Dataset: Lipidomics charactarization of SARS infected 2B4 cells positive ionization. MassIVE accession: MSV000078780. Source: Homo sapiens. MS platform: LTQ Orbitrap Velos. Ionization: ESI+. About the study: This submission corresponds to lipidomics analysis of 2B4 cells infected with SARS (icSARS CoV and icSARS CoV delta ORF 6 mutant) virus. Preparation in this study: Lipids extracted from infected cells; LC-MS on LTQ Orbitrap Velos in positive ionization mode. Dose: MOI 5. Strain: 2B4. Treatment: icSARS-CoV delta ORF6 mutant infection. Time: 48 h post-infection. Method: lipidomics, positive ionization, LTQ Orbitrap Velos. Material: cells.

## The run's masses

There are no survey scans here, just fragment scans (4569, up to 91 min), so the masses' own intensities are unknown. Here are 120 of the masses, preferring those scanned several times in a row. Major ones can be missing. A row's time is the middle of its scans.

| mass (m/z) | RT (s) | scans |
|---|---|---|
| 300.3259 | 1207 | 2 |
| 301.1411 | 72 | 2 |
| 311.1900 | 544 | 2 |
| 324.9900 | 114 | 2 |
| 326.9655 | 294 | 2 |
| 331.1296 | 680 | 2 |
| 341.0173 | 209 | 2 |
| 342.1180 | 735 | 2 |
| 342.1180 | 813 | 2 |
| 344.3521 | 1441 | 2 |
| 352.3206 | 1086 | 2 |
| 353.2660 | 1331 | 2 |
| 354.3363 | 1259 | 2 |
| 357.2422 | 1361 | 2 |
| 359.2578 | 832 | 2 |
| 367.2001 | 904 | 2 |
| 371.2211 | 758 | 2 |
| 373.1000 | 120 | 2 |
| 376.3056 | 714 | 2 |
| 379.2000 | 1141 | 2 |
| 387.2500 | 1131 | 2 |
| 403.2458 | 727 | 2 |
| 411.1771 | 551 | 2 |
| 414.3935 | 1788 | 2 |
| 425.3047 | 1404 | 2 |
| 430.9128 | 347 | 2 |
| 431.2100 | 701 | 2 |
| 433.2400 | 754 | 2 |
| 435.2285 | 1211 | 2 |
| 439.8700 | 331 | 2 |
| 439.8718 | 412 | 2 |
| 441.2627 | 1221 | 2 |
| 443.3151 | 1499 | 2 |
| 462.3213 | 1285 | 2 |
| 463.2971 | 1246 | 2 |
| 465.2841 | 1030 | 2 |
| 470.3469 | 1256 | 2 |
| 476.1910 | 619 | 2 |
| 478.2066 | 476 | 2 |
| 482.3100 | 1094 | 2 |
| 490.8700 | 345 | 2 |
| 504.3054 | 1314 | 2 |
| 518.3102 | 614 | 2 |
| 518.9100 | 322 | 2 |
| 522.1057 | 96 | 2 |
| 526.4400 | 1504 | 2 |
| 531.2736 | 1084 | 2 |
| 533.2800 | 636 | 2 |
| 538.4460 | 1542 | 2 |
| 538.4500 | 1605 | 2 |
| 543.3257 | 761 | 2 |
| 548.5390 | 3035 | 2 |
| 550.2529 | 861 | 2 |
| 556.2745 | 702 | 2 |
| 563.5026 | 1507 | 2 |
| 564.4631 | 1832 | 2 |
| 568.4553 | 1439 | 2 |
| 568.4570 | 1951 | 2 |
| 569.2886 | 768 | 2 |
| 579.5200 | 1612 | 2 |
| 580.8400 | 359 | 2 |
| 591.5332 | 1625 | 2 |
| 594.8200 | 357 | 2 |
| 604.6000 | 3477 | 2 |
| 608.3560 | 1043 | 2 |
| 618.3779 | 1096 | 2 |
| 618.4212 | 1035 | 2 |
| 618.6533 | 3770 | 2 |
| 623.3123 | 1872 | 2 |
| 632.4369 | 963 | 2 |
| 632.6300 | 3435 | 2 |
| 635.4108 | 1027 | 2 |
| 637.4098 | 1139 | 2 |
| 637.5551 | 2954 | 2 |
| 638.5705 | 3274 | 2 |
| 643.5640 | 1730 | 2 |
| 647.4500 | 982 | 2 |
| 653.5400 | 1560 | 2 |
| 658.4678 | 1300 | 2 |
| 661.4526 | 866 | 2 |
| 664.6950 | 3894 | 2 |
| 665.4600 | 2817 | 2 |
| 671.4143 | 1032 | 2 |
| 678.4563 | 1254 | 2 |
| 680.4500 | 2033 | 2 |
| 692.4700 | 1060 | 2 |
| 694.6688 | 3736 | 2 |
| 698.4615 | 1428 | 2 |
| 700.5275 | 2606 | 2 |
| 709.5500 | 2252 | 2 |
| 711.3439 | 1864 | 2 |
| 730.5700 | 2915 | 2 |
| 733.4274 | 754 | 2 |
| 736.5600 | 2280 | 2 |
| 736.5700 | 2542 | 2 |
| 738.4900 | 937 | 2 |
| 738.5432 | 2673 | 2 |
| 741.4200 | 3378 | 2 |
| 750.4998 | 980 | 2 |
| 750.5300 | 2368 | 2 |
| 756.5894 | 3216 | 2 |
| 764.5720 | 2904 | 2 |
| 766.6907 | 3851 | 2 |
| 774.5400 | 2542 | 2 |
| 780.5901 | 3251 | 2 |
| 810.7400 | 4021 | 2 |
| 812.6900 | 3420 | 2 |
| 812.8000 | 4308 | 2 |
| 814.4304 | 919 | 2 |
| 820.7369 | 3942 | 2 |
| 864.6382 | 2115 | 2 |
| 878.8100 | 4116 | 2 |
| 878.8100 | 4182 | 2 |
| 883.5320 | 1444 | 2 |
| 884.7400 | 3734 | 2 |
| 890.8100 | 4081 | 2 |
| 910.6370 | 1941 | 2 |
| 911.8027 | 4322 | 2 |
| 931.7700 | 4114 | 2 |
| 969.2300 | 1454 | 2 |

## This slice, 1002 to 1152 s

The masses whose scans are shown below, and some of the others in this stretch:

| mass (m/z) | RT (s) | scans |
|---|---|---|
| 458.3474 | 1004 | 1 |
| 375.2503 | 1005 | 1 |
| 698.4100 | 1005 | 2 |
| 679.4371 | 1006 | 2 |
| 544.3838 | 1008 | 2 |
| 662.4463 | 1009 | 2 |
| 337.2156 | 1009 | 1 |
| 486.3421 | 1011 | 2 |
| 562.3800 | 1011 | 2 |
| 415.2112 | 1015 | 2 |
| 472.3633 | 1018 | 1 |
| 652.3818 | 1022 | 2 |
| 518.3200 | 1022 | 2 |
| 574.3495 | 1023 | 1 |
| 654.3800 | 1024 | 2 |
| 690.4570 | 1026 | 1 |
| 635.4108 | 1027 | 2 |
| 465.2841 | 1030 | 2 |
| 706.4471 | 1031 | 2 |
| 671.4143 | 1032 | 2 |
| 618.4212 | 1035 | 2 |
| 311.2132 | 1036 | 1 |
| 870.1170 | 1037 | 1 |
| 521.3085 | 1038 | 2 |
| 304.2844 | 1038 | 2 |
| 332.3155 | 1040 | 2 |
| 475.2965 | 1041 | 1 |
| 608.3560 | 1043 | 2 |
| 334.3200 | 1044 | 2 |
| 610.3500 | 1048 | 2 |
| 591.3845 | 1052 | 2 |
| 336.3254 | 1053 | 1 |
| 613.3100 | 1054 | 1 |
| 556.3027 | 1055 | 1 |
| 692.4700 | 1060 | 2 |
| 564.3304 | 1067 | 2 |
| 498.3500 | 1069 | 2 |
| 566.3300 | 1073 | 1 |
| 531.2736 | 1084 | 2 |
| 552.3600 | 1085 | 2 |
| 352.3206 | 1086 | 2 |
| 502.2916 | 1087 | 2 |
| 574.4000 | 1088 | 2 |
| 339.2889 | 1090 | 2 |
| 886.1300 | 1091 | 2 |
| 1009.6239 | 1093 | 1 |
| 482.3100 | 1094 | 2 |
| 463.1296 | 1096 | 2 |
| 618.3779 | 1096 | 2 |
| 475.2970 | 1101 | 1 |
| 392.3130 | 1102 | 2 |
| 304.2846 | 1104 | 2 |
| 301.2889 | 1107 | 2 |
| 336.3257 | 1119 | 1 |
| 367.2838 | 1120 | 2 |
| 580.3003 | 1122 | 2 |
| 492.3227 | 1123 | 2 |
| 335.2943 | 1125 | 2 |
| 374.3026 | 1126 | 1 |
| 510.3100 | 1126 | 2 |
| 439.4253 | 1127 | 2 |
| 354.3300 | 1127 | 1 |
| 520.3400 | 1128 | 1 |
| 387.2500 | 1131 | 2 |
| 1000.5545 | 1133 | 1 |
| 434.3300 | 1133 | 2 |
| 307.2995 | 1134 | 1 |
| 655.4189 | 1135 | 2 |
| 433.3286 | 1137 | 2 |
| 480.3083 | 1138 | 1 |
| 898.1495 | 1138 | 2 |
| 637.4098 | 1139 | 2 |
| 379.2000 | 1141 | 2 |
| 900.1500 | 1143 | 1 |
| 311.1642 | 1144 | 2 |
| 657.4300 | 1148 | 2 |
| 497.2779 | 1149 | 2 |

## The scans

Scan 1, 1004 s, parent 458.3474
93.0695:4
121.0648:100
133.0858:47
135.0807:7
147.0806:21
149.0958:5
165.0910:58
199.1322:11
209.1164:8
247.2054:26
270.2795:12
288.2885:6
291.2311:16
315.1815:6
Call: Tentatively CCCCCCC(C)(C)c1ccc(OCCOCCOCCOCCOCCO)cc1 or a related isomer (C25H44O6, [M+NH4]+). (p = 0.52). Class: Benzene and substituted derivatives.
Peak assignments: 315.1815: C16H27O6+; 288.2885: C17H38NO2+; 270.2795: C17H36NO+; 247.2054: C17H27O+; 209.1164: C12H17O3+; 199.1322: C11H19O3+; 165.0910: C10H13O2+; 149.0958: C10H13O+; 147.0806: C10H11O+; 135.0807: C9H11O+; 121.0648: C8H9O+; 93.0695: C7H9+
Candidates for C25H44O6 [M+NH4]+, with the chance of each: CCCCCCC(C)(C)c1ccc(OCCOCCOCCOCCOCCO)cc1 (0.31); CCCCCCCCCc1ccc(OCCOCCOCCOCCOCCO)cc1 (0.11); CCCCCC(C)(CC)c1ccc(OCCOCCOCCOCCOCCO)cc1 (0.04); CCC(C)CCC(CC)c1ccc(OCCOCCOCCOCCOCCO)cc1 (0.04); none of these (0.50)

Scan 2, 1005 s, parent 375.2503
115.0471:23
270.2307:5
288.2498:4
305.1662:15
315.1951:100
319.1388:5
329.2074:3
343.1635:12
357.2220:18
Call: The ion is C21H36NaO4+. Another ion of the same compound would help confirm this.

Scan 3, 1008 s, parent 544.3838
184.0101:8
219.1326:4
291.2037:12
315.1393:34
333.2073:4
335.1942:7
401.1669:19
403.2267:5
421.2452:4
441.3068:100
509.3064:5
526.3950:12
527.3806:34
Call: Tentative composition C29H54NO8+. This scan alone may not settle the call. (p = 0.69).
Peak assignments: 527.3806: C29H53NO7+•; 441.3068: C24H43NO6+•

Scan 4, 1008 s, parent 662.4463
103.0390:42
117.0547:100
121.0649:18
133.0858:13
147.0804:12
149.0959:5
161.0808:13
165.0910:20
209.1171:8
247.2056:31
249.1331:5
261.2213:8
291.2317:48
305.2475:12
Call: Tentatively CCCCCCCCCc1ccc(OCCOCCOCCOCCOCCOCCOCCOCCOCC(=O)OC)cc1 or a related isomer (C34H60O11, [M+NH4]+). (p = 0.52). Class: Phenol ethers.
Peak assignments: 305.2475: C20H33O2+; 291.2317: C19H31O2+; 261.2213: C18H29O+; 249.1331: C11H21O6+; 247.2056: C17H27O+; 209.1171: C12H17O3+; 165.0910: C10H13O2+; 161.0808: C7H13O4+; 149.0959: C10H13O+; 147.0804: C10H11O+; 133.0858: C6H13O3+; 121.0649: C8H9O+; 117.0547: C5H9O3+; 103.0390: C4H7O3+
Candidates for C34H60O11 [M+NH4]+, with the chance of each: CCCCCCCCCc1ccc(OCCOCCOCCOCCOCCOCCOCCOCCOCC(=O)OC)cc1 (0.41); CCCCCCCCCc1ccc(OCCOCCOCCOCCOCCOCCOCCOCCOCCC(=O)O)cc1 (0.17); none of these (0.42)

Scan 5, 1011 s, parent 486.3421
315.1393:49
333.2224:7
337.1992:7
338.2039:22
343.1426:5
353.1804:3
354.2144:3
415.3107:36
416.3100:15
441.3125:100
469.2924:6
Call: Tentative composition C26H48NO7+. This scan alone may not settle the call.

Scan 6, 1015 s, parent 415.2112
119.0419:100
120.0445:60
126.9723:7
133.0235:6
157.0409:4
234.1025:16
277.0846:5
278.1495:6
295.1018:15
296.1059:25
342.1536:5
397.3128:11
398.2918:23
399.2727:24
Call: Tentative composition C24H31O6+. This scan alone may not settle the call. Much of the strong signal is not assigned to this ion.

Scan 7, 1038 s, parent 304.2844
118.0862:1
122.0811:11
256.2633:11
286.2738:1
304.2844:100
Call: Tentatively N,N-bis(2-hydroxyethyl)tridecan-1-amine oxide, CCCCCCCCCCCCC[N+]([O-])(CCO)CCO or a related isomer (C17H37NO3, [M+H]+). (p = 0.52). Class: Organonitrogen compounds.
Peak assignments: 304.2844: precursor; 286.2738: C17H36NO2+ (loss of H2O); 256.2633: C16H34NO+ (loss of CH4O2); 122.0811: C4H12NO3+; 118.0862: C5H12NO2+
Candidates for C17H37NO3 [M+H]+, with the chance of each: N,N-bis(2-hydroxyethyl)tridecan-1-amine oxide, CCCCCCCCCCCCC[N+]([O-])(CCO)CCO (0.39); none of these (0.61)

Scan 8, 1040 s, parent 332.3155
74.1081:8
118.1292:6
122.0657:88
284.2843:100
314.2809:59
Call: Tentative composition C19H42NO3+. This scan alone may not settle the call. Much of the strong signal is not assigned to this ion.

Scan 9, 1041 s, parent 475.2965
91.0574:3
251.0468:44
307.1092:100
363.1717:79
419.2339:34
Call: Likely formula C28H43O4P ([M+H]+, ion C28H44O4P+). (p = 0.99). Class: Organic phosphoric acids and derivatives.
Peak assignments: 419.2339: C24H36O4P+ (loss of C4H8); 363.1717: C20H28O4P+; 307.1092: C16H20O4P+; 251.0468: C12H12O4P+
Candidates for C28H43O4P [M+H]+, with the chance of each: bis(2,4-ditert-butylphenyl) hydrogen phosphate, CC(C)(C)c1ccc(OP(=O)(O)Oc2ccc(C(C)(C)C)cc2C(C)(C)C)c(C(C)(C)C)c1 (0.36); none of these (0.64)

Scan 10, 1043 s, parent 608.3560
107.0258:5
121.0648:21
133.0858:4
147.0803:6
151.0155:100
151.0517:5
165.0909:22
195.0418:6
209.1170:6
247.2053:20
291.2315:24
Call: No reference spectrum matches. Formula candidates: C29H55NO10P+ 0.43. By mass alone: 121.0648 C8H9O+.

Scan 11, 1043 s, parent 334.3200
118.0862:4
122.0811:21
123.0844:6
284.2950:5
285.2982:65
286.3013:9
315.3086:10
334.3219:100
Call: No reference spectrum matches. No confident formula. By mass alone: 122.0811 C4H12NO3+, 118.0862 C5H12NO2+.

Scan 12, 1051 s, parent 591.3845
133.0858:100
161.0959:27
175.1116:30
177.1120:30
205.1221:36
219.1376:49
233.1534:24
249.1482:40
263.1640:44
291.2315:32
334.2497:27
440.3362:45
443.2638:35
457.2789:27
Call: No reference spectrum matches. Formula candidates: C29H55N2O10+ 0.51. Top candidate: [M+NH4]+ of C29H51NO10. If C29H55N2O10+: fragments: 457.2789 C24H41O8+, 443.2638 C23H39O8+, 440.3362 C25H46NO5+, 291.2315 C19H31O2+, 263.1640 C16H23O3+, 249.1482 C15H21O3+, 233.1534 C15H21O2+, 219.1376 C14H19O2+, 205.1221 C13H17O2+, 177.1120 C8H17O4+, 175.1116 C12H15O+, 161.0959 C11H13O+, 133.0858 C6H13O3+.

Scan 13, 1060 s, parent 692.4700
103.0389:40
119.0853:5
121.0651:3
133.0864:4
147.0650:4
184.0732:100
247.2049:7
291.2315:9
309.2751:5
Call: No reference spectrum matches. Formula candidates: C39H66NO9+ 0.16; C37H67NNaO9+ 0.08. By mass alone: 103.0389 C4H7O3+.

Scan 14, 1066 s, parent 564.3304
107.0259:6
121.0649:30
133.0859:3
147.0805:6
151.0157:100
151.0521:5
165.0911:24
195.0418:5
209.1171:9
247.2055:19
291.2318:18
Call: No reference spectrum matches. Formula candidates: C27H51NO9P+ 0.29. By mass alone: 121.0649 C8H9O+.

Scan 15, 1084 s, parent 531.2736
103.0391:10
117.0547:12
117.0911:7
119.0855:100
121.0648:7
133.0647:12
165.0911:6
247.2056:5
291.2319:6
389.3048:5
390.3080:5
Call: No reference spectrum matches. Formula candidates: C33H39O6+ 0.66; C25H43N2O8S+ 0.18. If C33H39O6+: peaks explained: 291.2319 C19H31O2+, 247.2056 C17H27O+, 165.0911 C10H13O2+, 133.0647 C9H9O+, 121.0648 C8H9O+, 119.0855 C9H11+, 117.0911 C6H13O2+, 117.0547 C5H9O3+, 103.0391 C4H7O3+.

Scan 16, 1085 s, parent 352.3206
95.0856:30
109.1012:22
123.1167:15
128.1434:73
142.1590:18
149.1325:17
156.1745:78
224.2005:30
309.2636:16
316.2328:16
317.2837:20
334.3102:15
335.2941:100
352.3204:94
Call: The ion is C22H42NO2+. (p = 0.95).
Peak assignments: 352.3204: precursor; 335.2941: C22H39O2+ (loss of NH3); 334.3102: C22H40NO+ (loss of H2O); 317.2837: C22H37O+ (loss of H2O + NH3); 224.2005: C14H26NO+; 156.1745: C10H22N+; 149.1325: C11H17+; 142.1590: C9H20N+; 128.1434: C8H18N+; 123.1167: C9H15+; 109.1012: C8H13+; 95.0856: C7H11+

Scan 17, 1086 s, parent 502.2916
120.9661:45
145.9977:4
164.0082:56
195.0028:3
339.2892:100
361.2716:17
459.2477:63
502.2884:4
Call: Level 3: C23H46NO7P | [M+Na]+ | LPE 18:1 or isomer. Double-bond position and branching are not determined. Compound class: lysophosphatidylethanolamine.
Peak assignments: 502.2884: precursor; 459.2477: C21H41NaO7P+ (loss of C2H5N); 361.2716: C21H38NaO3+; 339.2892: C21H39O3+; 195.0028: C3H9NaO6P+; 164.0082: C2H8NNaO4P+; 145.9977: C2H6NNaO3P+

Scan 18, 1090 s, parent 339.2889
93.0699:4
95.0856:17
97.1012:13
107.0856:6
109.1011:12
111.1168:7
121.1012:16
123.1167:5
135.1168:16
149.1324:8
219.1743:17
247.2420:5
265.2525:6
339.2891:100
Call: The ion is C21H39O3+. (p = 1.00).
Peak assignments: 339.2891: precursor; 265.2525: C18H33O+ (loss of C3H6O2); 247.2420: C18H31+ (loss of C3H8O3); 149.1324: C11H17+; 135.1168: C10H15+; 123.1167: C9H15+; 121.1012: C9H13+; 111.1168: C8H15+; 109.1011: C8H13+; 107.0856: C8H11+; 97.1012: C7H13+; 95.0856: C7H11+; 93.0699: C7H9+

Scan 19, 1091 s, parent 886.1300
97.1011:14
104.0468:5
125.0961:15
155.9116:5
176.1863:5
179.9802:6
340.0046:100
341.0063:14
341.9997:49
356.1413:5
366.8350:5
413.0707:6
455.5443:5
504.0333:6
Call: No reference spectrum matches. No confident formula. By mass alone: 125.0961 C8H13O+, 97.1011 C7H13+.

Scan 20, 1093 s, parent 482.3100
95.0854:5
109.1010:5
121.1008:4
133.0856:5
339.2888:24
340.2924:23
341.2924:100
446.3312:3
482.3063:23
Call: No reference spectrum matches. Formula candidates: C26H44NO7+ 0.49. Losses from the precursor: C2H8NO4P to 341.2924. By mass alone: 95.0854 C7H11+.

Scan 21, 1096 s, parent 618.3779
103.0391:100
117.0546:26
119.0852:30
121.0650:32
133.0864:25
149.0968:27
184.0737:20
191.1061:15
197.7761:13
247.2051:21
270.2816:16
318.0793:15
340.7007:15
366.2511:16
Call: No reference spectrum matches. No confident formula. By mass alone: 149.0968 C10H13O+, 133.0864 C6H13O3+, 121.0650 C8H9O+, 119.0852 C9H11+, 117.0546 C5H9O3+, 103.0391 C4H7O3+. Often a marker: 133.0864 (polyethylene glycol unit); isomers are possible.

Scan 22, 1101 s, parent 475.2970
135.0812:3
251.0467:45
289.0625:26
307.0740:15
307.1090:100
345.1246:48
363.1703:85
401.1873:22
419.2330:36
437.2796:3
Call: Likely formula C28H43O4P ([M+H]+, ion C28H44O4P+). (p = 0.95). Class: Organic phosphoric acids and derivatives.
Peak assignments: 419.2330: C24H36O4P+ (loss of C4H8); 363.1703: C20H28O4P+; 307.1090: C16H20O4P+; 251.0467: C12H12O4P+
Candidates for C28H43O4P [M+H]+, with the chance of each: bis(2,4-ditert-butylphenyl) hydrogen phosphate, CC(C)(C)c1ccc(OP(=O)(O)Oc2ccc(C(C)(C)C)cc2C(C)(C)C)c(C(C)(C)C)c1 (0.34); none of these (0.66)

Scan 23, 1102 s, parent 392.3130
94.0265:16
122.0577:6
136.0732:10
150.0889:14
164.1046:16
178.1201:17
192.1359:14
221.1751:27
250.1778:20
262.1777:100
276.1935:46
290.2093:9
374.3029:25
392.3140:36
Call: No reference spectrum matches. Formula candidates: C22H43NNaO3+ 0.17. Losses from the precursor: H2O to 374.3029.

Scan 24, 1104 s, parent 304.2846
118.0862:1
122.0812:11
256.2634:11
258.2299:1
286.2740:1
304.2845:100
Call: Tentatively N,N-bis(2-hydroxyethyl)tridecan-1-amine oxide, CCCCCCCCCCCCC[N+]([O-])(CCO)CCO or a related isomer (C17H37NO3, [M+H]+). (p = 0.52). Class: Organonitrogen compounds.
Peak assignments: 304.2845: precursor; 286.2740: C17H36NO2+ (loss of H2O); 256.2634: C16H34NO+ (loss of CH4O2); 122.0812: C4H12NO3+; 118.0862: C5H12NO2+
Candidates for C17H37NO3 [M+H]+, with the chance of each: N,N-bis(2-hydroxyethyl)tridecan-1-amine oxide, CCCCCCCCCCCCC[N+]([O-])(CCO)CCO (0.39); none of these (0.61)

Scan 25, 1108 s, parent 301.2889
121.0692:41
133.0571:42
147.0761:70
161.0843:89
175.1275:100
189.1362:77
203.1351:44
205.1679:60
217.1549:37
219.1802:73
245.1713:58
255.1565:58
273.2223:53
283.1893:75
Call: The ion is C22H37+. This scan alone may not settle the call. Much of the strong signal is not assigned to this ion.

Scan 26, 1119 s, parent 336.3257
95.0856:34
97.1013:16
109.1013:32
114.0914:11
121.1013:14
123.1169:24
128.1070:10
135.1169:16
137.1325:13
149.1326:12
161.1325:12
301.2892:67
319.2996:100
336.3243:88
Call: Tentatively the lipid FA 22:2 amide (C22H41NO, [M+H]+). (p = 0.81).
Peak assignments: 336.3243: precursor; 319.2996: C22H39O+ (loss of NH3); 301.2892: C22H37+ (loss of H2O + NH3); 161.1325: C12H17+; 149.1326: C11H17+; 137.1325: C10H17+; 135.1169: C10H15+; 128.1070: C7H14NO+; 123.1169: C9H15+; 121.1013: C9H13+; 114.0914: C6H12NO+; 109.1013: C8H13+; 97.1013: C7H13+; 95.0856: C7H11+

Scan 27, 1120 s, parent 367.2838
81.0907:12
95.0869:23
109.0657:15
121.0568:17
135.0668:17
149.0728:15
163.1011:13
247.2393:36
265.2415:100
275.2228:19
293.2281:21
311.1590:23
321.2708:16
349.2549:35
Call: Tentative composition C22H39O4+. This scan alone may not settle the call. Much of the strong signal is not assigned to this ion.

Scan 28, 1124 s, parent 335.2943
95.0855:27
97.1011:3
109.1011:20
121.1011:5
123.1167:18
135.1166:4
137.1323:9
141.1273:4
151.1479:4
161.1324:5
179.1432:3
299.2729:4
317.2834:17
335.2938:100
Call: Likely formula C22H38O2 ([M+H]+, ion C22H39O2+). (p = 0.85). Class: Fatty Acyls.
Peak assignments: 335.2938: precursor; 317.2834: C22H37O+ (loss of H2O); 299.2729: C22H35+ (loss of 2 H2O); 179.1432: C12H19O+; 161.1324: C12H17+; 151.1479: C11H19+; 141.1273: C9H17O+; 137.1323: C10H17+; 135.1166: C10H15+; 123.1167: C9H15+; 121.1011: C9H13+; 109.1011: C8H13+; 97.1011: C7H13+; 95.0855: C7H11+

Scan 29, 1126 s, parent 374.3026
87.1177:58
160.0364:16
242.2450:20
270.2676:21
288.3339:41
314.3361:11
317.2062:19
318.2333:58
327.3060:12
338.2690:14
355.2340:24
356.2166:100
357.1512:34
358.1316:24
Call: Tentative composition C22H41NNaO2+. Another ion of the same compound would help confirm this.

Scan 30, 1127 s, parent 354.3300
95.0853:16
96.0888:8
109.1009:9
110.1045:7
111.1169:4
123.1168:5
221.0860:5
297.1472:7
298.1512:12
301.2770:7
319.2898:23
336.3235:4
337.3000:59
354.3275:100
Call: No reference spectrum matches. No confident formula. By mass alone: 123.1168 C9H15+, 111.1169 C8H15+, 109.1009 C8H13+, 95.0853 C7H11+.

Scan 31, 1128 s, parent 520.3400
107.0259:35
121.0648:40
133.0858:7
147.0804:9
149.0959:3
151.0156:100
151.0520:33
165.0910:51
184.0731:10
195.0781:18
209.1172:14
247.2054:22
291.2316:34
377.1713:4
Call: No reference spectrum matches. Formula candidates: C26H51NO7P+ 0.54. Top candidate: [M+H]+ of C26H50NO7P. If C26H51NO7P+: fragments: 291.2316 C19H31O2+, 247.2054 C17H27O+, 209.1172 C12H17O3+, 195.0781 C7H16O4P+, 184.0731 C5H15NO4P+, 165.0910 C10H13O2+, 151.0520 C5H12O3P+, 151.0156 C4H8O4P+, 147.0804 C10H11O+, 121.0648 C8H9O+.

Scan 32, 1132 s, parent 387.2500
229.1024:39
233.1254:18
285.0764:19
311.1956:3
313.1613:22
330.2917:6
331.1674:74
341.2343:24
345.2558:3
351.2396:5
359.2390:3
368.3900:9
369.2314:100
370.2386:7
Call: Tentative composition C22H36NaO4+. This scan alone may not settle the call. Much of the strong signal is not assigned to this ion.

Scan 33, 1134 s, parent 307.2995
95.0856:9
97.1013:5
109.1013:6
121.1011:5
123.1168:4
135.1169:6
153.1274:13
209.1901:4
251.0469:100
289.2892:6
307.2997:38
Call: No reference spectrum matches. No confident formula. By mass alone: 153.1274 C10H17O+, 135.1169 C10H15+, 121.1011 C9H13+, 109.1013 C8H13+, 95.0856 C7H11+.

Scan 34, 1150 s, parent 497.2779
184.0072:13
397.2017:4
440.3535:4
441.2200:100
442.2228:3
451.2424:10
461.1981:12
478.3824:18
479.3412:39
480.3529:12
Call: The ion is C28H43NaO4P+. Another ion of the same compound would help confirm this.

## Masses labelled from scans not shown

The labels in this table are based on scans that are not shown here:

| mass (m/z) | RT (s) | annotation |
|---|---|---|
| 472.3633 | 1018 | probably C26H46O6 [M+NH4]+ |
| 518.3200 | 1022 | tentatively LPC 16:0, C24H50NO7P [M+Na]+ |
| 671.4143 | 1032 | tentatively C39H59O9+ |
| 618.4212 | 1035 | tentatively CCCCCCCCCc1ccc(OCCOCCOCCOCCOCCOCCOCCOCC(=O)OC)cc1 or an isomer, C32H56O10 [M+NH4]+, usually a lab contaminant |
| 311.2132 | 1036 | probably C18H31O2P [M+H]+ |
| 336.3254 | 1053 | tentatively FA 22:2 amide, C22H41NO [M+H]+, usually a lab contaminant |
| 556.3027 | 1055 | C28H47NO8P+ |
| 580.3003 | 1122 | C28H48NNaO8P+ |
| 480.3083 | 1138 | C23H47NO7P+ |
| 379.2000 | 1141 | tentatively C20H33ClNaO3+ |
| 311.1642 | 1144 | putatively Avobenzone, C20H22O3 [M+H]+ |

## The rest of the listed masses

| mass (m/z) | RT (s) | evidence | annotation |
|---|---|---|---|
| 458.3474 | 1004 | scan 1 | tentatively CCCCCCC(C)(C)c1ccc(OCCOCCOCCOCCOCCO)cc1 or an isomer, C25H44O6 [M+NH4]+, usually a lab contaminant |
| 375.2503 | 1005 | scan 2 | probably C21H36NaO4+ |
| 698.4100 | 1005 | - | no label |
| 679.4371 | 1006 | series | probably an ethoxylated polymer, in a series 44.026 Da apart in neutral mass |
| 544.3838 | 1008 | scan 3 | tentatively C29H54NO8+ |
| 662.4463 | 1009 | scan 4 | tentatively CCCCCCCCCc1ccc(OCCOCCOCCOCCOCCOCCOCCOCCOCC(=O)OC)cc1 or an isomer, C34H60O11 [M+NH4]+, usually a lab contaminant |
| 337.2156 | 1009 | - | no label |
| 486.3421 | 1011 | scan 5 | tentatively C26H48NO7+ |
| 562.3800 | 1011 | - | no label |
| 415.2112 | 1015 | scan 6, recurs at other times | tentatively C24H31O6+ (the spectrum may be mixed) (perhaps background, or a peak's tail) |
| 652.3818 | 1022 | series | probably an ethoxylated polymer, in a series 44.026 Da apart in neutral mass |
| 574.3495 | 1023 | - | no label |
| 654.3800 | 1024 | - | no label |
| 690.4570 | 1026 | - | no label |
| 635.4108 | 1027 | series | probably an ethoxylated polymer, in a series 44.026 Da apart in neutral mass |
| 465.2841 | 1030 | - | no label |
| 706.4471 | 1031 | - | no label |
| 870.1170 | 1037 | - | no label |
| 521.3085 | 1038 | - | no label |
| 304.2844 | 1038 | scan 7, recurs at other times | tentatively N,N-bis(2-hydroxyethyl)tridecan-1-amine oxide or an isomer, C17H37NO3 [M+H]+, usually a lab contaminant (perhaps background, or a peak's tail) |
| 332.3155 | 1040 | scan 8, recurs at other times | tentatively C19H42NO3+ (the spectrum may be mixed) (perhaps background, or a peak's tail) |
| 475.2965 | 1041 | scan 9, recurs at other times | probably C28H43O4P [M+H]+ (perhaps background, or a peak's tail) |
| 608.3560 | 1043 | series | probably an ethoxylated polymer, in a series 44.026 Da apart in neutral mass |
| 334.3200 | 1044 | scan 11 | no label |
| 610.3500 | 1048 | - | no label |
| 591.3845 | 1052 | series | probably an ethoxylated polymer, in a series 44.026 Da apart in neutral mass |
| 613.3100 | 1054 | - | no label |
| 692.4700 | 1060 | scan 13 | no label |
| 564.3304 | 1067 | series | probably an ethoxylated polymer, in a series 44.026 Da apart in neutral mass |
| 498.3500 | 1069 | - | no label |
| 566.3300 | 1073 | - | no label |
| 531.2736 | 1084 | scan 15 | no label |
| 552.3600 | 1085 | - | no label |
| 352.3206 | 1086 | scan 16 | C22H42NO2+ |
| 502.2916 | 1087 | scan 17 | tentatively LPE 18:1 or an isomer, C23H46NO7P [M+Na]+ |
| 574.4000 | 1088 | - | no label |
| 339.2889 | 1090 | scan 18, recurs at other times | C21H39O3+ (perhaps background, or a peak's tail) |
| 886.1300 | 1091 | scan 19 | no label |
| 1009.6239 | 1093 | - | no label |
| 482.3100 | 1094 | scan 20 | no label |
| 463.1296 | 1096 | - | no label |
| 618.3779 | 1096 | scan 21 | no label |
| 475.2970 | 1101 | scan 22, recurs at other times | probably C28H43O4P [M+H]+ (perhaps background, or a peak's tail) |
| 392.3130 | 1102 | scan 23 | no label |
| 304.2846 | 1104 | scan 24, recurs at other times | tentatively N,N-bis(2-hydroxyethyl)tridecan-1-amine oxide or an isomer, C17H37NO3 [M+H]+, usually a lab contaminant (perhaps background, or a peak's tail) |
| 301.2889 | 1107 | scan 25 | probably C22H37+ (the spectrum may be mixed) |
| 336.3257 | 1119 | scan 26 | tentatively FA 22:2 amide, C22H41NO [M+H]+, usually a lab contaminant |
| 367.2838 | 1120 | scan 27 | tentatively C22H39O4+ (the spectrum may be mixed) |
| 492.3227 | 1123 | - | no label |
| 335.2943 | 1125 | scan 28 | probably C22H38O2 [M+H]+ |
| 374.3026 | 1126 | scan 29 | tentatively C22H41NNaO2+ |
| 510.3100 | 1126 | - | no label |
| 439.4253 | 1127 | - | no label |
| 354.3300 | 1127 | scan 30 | no label |
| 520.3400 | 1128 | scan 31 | no label |
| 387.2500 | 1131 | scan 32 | tentatively C22H36NaO4+ (the spectrum may be mixed) |
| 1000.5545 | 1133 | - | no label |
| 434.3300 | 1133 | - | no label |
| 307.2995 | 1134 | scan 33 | no label |
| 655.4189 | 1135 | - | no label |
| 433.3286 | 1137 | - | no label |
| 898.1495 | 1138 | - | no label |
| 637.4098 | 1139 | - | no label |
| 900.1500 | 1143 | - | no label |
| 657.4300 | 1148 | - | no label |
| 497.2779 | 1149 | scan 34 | probably C28H43NaO4P+ |